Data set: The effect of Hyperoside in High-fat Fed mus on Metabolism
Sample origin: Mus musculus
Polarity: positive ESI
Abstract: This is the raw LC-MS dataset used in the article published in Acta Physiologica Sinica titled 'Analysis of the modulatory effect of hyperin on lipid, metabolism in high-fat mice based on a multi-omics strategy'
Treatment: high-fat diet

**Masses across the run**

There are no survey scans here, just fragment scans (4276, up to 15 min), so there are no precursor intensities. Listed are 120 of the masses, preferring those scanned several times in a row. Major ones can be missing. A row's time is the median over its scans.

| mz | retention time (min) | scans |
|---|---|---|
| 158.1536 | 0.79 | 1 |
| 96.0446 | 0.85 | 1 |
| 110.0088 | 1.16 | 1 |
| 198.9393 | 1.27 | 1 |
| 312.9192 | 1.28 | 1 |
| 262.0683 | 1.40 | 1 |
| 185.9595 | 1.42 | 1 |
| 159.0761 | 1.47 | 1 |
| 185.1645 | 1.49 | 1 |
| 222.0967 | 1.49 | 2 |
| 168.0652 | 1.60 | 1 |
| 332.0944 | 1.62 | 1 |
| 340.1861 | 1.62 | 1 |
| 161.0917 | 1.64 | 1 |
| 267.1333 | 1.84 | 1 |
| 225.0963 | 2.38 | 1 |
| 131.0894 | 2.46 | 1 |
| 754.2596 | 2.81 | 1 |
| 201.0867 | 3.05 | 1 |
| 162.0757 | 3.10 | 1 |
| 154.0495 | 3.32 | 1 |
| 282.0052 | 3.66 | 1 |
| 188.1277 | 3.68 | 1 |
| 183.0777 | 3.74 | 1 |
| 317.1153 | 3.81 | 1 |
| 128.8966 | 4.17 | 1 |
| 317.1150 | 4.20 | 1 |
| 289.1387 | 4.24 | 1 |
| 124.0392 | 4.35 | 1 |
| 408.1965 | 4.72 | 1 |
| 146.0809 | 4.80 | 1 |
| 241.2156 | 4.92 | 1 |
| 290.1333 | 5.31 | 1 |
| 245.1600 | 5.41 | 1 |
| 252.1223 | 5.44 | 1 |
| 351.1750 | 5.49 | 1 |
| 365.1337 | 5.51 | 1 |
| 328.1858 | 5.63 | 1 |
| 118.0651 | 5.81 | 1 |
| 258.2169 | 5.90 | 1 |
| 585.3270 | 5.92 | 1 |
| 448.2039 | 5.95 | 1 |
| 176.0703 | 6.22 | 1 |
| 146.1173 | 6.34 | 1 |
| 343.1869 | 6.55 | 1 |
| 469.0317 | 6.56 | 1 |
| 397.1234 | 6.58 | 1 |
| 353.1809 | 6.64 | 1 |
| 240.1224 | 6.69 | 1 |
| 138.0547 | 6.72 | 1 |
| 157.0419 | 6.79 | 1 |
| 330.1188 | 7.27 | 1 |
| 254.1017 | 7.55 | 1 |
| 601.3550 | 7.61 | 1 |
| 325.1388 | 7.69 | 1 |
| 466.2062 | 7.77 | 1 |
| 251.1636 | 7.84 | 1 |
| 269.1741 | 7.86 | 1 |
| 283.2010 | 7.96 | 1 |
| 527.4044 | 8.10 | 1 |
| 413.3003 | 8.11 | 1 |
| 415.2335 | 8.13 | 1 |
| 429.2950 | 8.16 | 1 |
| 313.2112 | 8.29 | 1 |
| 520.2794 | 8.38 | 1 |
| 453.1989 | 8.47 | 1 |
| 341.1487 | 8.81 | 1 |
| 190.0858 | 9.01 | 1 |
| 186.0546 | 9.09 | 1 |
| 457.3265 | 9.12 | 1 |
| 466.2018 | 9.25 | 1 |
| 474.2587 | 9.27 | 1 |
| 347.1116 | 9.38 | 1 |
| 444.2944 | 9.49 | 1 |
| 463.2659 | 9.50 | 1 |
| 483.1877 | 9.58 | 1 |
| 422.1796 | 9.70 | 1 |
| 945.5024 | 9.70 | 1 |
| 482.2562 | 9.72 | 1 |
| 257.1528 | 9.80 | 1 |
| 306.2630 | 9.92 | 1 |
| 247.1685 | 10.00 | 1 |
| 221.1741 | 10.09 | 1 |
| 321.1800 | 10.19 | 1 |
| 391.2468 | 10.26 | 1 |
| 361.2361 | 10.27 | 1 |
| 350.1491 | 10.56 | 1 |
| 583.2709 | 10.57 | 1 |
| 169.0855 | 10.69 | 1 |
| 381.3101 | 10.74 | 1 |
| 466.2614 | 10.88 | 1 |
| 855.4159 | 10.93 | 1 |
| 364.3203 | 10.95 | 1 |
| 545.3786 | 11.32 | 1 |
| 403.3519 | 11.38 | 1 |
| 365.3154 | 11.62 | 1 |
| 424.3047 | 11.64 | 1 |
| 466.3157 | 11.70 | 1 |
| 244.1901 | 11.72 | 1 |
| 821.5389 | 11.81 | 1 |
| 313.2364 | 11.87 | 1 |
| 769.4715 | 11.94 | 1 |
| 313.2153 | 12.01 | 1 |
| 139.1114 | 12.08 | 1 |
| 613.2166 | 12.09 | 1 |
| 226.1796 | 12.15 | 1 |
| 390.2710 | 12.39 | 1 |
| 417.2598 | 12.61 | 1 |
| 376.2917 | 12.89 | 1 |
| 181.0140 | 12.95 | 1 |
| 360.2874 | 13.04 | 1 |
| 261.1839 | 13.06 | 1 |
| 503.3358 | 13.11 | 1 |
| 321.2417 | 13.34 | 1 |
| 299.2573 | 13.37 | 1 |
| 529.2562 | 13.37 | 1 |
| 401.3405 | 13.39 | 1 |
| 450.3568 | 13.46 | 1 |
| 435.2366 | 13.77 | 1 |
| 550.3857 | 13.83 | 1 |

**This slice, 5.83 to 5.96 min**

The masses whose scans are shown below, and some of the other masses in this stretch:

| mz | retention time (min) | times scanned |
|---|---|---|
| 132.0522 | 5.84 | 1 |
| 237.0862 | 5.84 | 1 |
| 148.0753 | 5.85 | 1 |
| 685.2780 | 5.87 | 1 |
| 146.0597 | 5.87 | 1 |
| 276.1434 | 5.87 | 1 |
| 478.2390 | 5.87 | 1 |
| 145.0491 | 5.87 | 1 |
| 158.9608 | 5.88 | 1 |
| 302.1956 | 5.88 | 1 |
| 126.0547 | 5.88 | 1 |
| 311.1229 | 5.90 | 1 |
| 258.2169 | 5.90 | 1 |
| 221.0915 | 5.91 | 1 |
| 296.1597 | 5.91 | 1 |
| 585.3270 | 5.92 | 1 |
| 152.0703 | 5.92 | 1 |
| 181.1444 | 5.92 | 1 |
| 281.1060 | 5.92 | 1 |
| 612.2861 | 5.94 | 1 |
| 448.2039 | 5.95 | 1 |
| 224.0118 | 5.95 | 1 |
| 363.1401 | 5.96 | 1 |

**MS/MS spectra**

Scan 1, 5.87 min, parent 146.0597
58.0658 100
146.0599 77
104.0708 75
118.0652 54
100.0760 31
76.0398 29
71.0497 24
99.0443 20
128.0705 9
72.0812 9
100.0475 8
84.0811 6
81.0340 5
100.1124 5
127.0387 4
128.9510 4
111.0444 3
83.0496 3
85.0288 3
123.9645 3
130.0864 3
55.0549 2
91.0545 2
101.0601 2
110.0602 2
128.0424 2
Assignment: Best ion formula, uncertain: C9H8NO+. May be an in-source fragment.

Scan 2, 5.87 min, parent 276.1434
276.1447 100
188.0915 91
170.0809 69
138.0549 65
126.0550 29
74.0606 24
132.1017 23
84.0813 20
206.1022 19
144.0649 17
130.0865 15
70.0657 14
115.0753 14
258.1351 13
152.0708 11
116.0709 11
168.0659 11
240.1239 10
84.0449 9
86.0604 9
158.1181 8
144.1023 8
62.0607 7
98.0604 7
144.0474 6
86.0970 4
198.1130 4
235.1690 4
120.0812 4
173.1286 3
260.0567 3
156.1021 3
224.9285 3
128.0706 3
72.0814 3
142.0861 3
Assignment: Composition C12H22NO6+; not identified further.
Fragment ions: 276.1447: C12H22NO6+ precursor | 240.1239: C12H18NO4+ | 206.1022: C8H16NO5+ | 198.1130: C10H16NO3+ | 188.0915: C8H14NO4+ | 170.0809: C8H12NO3+ | 158.1181: C8H16NO2+ | 144.1023: C7H14NO2+ | 144.0649: C6H10NO3+ | 138.0549: C7H8NO2+ | 132.1017: C6H14NO2+ | 130.0865: C6H12NO2+ | 126.0550: C6H8NO2+ | 120.0812: C8H10N+ | 116.0709: C5H10NO2+ | 115.0753: C6H11O2+ | 98.0604: C5H8NO+ | 86.0970: C5H12N+ | 86.0604: C4H8NO+ | 84.0813: C5H10N+ | 84.0449: C4H6NO+ | 74.0606: C3H8NO+ | 70.0657: C4H8N+ | 62.0607: C2H8NO+
Ranked candidates for C12H23NO7 [M+H-H2O]+: CCCC(=O)N(CCO)C1C(O)OC(CO)C(O)C1O (in silico): 0.14 | CC(C)C(=O)N(CCO)C1C(O)OC(CO)C(O)C1O (in silico): 0.04 | something else: 0.82

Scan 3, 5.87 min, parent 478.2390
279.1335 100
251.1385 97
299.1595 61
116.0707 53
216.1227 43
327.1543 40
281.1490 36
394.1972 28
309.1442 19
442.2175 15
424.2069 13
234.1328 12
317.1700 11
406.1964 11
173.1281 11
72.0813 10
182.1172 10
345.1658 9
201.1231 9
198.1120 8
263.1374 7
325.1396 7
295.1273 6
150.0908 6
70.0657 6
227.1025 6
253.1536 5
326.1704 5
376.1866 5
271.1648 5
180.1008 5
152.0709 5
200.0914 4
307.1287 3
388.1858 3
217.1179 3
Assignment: Fragments with one fitting formula: 173.1281 C8H17N2O2+, 150.0908 C9H12NO+, 116.0707 C5H10NO2+.

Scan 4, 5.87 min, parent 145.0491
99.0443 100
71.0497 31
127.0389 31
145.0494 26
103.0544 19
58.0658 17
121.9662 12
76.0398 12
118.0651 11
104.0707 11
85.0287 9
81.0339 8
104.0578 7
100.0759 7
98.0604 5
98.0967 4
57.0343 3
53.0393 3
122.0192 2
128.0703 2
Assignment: Composition C6H9O4+; not identified further. This ion alone may not settle the call.
Fragment ions: 145.0494: C6H9O4+ precursor | 127.0389: C6H7O3+ | 99.0443: C5H7O2+ | 85.0287: C4H5O2+ | 81.0339: C5H5O+ | 71.0497: C4H7O+

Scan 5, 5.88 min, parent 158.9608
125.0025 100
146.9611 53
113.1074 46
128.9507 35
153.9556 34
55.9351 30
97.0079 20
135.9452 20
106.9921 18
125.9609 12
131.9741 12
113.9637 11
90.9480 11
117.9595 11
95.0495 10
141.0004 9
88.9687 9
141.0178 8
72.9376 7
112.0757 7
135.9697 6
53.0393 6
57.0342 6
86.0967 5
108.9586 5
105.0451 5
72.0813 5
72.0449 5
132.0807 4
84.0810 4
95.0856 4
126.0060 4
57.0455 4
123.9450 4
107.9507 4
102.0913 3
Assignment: Reads as inorganic or metal-containing ion.

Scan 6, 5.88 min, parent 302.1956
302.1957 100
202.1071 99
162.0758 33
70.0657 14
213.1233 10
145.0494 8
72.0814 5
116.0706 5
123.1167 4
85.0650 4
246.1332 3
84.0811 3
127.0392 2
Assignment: Likely CC1(C)CC(O)CC(C)(C)N1CCOC(=O)CCC(=O)O (C15H27NO5, [M+H]+).
Fragment ions: 302.1957: C15H28NO5+ precursor | 202.1071: C9H16NO4+ | 162.0758: C6H12NO4+ | 145.0494: C6H9O4+ (*CCOC(=O)CCC(=O)O) | 116.0706: C5H10NO2+ | 72.0814: C4H10N+ | 70.0657: C4H8N+
Ranked candidates for C15H27NO5 [M+H]+: CC1(C)CC(O)CC(C)(C)N1CCOC(=O)CCC(=O)O: 0.71 | something else: 0.29

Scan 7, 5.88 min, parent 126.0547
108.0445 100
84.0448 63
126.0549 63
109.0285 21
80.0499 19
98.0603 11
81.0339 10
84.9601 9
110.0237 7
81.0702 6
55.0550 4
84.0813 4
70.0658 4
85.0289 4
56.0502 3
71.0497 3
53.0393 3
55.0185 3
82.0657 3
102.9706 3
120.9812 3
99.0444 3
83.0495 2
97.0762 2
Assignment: Composition C6H8NO2+; not identified further. May be an in-source fragment.
Fragment ions: 126.0549: C6H8NO2+ precursor | 110.0237: C5H4NO2+ | 109.0285: C6H5O2+ | 108.0445: C6H6NO+ | 98.0603: C5H8NO+ | 84.0448: C4H6NO+ | 81.0339: C5H5O+ | 80.0499: C5H6N+ | 55.0550: C4H7+

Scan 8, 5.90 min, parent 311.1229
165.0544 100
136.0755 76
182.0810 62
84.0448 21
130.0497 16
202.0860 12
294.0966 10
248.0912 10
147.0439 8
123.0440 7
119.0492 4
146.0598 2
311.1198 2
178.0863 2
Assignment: C14H18N2O6, seen as [M+H]+. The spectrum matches Glutamyltyrosine, NC(CCC(=O)NC(Cc1ccc(O)cc1)C(=O)O)C(=O)O (MSI level 2).
Fragment ions: 294.0966: C14H16NO6+ | 248.0912: C13H14NO4+ | 202.0860: C12H12NO2+ | 182.0810: C9H12NO3+ (*NC(Cc1ccc(O)cc1)C(=O)O) | 165.0544: C9H9O3+ (*C(Cc1ccc(O)cc1)C(=O)O) | 147.0439: C9H7O2+ | 136.0755: C8H10NO+ tyrosine immonium | 130.0497: C5H8NO3+ (*C(=O)CCC(N)C(=O)O) | 123.0440: C7H7O2+ | 119.0492: C8H7O+ | 84.0448: C4H6NO+

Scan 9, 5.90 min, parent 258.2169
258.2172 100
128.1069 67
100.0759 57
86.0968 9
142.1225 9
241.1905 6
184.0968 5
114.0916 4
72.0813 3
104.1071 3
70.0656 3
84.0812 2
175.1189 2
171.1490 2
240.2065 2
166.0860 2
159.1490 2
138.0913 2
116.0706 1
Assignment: Likely formula C13H27N3O2 ([M+H]+, ion C13H28N3O2+).
Fragment ions: 258.2172: C13H28N3O2+ precursor | 241.1905: C13H25N2O2+ | 142.1225: C8H16NO+ | 128.1069: C7H14NO+ | 114.0916: C6H12NO+ | 104.1071: C5H14NO+ | 100.0759: C5H10NO+ | 86.0968: C5H12N+ | 72.0813: C4H10N+
Ranked candidates for C13H27N3O2 [M+H]+: CCCC(=O)NCCCCNCCCNC(C)=O (in silico): 0.12 | CCCC(=O)NCCCNCCCCNC(C)=O (in silico): 0.07 | something else: 0.81

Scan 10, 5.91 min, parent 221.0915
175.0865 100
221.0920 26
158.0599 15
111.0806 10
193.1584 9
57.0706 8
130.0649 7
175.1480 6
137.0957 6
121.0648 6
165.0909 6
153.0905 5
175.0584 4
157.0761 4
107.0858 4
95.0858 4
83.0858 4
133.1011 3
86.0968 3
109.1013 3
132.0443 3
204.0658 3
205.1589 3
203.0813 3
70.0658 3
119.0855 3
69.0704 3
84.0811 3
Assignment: Composition C11H13N2O3+; not identified further.
Fragment ions: 221.0920: C11H13N2O3+ precursor | 175.0865: C10H11N2O+ | 165.0909: C10H13O2+ | 158.0599: C10H8NO+ | 153.0905: C9H13O2+ | 137.0957: C9H13O+ | 130.0649: C9H8N+ | 121.0648: C8H9O+ | 111.0806: C7H11O+ | 57.0706: C4H9+

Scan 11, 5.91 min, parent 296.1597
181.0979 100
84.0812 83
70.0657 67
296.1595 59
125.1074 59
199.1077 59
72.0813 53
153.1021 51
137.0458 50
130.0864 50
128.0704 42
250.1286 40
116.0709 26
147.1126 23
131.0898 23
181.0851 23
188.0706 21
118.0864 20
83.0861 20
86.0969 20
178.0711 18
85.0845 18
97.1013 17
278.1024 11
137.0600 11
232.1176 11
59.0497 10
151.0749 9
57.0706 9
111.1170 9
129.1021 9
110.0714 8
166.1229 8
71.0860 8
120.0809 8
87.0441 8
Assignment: Likely formula C14H21N3O4 ([M+H]+, ion C14H22N3O4+).
Fragment ions: 296.1595: C14H22N3O4+ precursor | 199.1077: C9H15N2O3+ | 188.0706: C11H10NO2+ | 181.0979: C9H13N2O2+ | 181.0851: C10H13O3+ | 166.1229: C10H16NO+ | 153.1021: C8H13N2O+ | 151.0749: C9H11O2+ | 147.1126: C6H15N2O2+ | 137.0600: C8H9O2+ | 130.0864: C6H12NO2+ | 129.1021: C6H13N2O+ | 128.0704: C6H10NO2+ | 125.1074: C7H13N2+ | 120.0809: C8H10N+ | 118.0864: C5H12NO2+ | 116.0709: C5H10NO2+ | 111.1170: C8H15+ | 110.0714: C5H8N3+ | 97.1013: C7H13+ | 87.0441: C4H7O2+ | 86.0969: C5H12N+ | 84.0812: C5H10N+ | 83.0861: C6H11+ | 72.0813: C4H10N+ | 71.0860: C5H11+ | 70.0657: C4H8N+ | 59.0497: C3H7O+ | 57.0706: C4H9+

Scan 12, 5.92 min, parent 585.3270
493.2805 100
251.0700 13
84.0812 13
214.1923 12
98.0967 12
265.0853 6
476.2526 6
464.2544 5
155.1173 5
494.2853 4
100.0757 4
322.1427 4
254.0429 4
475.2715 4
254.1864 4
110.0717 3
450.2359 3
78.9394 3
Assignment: Tentative formulas, best first: C31H45N4O7+, score 0.14. Fragments with one fitting formula: 98.0967 C6H12N+, 84.0812 C5H10N+.

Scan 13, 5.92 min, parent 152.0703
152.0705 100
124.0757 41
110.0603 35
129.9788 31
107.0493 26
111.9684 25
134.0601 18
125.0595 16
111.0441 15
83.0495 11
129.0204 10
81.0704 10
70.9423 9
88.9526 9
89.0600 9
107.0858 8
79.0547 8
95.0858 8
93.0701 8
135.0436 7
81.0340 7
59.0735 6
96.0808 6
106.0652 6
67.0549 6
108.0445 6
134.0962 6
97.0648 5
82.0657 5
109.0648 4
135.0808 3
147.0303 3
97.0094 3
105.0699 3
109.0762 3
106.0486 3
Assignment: Composition C8H10NO2+; not identified further.
Fragment ions: 152.0705: C8H10NO2+ precursor | 135.0436: C8H7O2+ | 134.0601: C8H8NO+ | 125.0595: C7H9O2+ | 124.0757: C7H10NO+ | 111.0441: C6H7O2+ | 110.0603: C6H8NO+ | 109.0648: C7H9O+ | 108.0445: C6H6NO+ | 107.0493: C7H7O+ | 106.0652: C7H8N+ | 97.0648: C6H9O+ | 96.0808: C6H10N+ | 93.0701: C7H9+ | 83.0495: C5H7O+ | 82.0657: C5H8N+ | 81.0704: C6H9+ | 81.0340: C5H5O+ | 79.0547: C6H7+ | 67.0549: C5H7+

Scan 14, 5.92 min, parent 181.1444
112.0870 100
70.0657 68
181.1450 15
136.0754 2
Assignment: Composition C9H17N4+; not identified further.
Fragment ions: 181.1450: C9H17N4+ precursor | 112.0870: C5H10N3+ | 70.0657: C4H8N+

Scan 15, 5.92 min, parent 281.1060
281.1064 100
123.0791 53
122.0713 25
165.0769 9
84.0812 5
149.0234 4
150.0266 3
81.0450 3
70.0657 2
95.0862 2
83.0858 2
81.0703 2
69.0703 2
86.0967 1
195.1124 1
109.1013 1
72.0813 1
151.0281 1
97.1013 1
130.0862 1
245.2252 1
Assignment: [M+H]+ of C12H16N4O2S; best candidate, uncertain: Cc1ncc(Cn2c(C)c(CCO)sc2=O)c(N)n1.
Fragment ions: 281.1064: C12H17N4O2S+ precursor | 165.0769: C7H9N4O+ | 123.0791: C6H9N3+• | 122.0713: C6H8N3+ | 84.0812: C5H10N+ | 81.0450: C4H5N2+
Ranked candidates for C12H16N4O2S [M+H]+: Cc1ncc(Cn2c(C)c(CCO)sc2=O)c(N)n1: 0.63 | something else: 0.37

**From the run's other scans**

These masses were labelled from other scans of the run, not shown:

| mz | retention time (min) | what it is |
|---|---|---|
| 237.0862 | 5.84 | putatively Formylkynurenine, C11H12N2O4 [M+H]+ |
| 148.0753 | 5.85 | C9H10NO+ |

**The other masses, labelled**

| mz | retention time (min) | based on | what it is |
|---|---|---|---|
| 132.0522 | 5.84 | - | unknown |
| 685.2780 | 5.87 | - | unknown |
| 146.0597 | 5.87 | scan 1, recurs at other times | tentatively C9H8NO+ (perhaps background, or a peak's tail) |
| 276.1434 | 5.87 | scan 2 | C12H22NO6+ |
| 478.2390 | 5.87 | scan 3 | unknown |
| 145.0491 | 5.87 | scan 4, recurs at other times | probably C6H9O4+ (perhaps background, or a peak's tail) |
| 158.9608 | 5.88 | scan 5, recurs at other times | probably an inorganic or metal-containing ion (perhaps background, or a peak's tail) |
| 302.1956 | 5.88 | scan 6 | likely CC1(C)CC(O)CC(C)(C)N1CCOC(=O)CCC(=O)O, C15H27NO5 [M+H]+, usually a lab contaminant |
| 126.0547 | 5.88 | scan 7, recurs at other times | C6H8NO2+ (perhaps background, or a peak's tail) |
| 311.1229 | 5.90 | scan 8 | putatively Glutamyltyrosine, C14H18N2O6 [M+H]+ |
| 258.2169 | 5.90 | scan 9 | probably C13H27N3O2 [M+H]+ |
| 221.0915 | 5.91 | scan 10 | C11H13N2O3+ |
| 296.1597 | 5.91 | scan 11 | probably C14H21N3O4 [M+H]+ |
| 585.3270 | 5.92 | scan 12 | unknown |
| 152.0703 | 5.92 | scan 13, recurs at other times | C8H10NO2+ (perhaps background, or a peak's tail) |
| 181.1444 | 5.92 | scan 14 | C9H17N4+ |
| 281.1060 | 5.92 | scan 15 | tentatively Cc1ncc(Cn2c(C)c(CCO)sc2=O)c(N)n1, C12H16N4O2S [M+H]+ |
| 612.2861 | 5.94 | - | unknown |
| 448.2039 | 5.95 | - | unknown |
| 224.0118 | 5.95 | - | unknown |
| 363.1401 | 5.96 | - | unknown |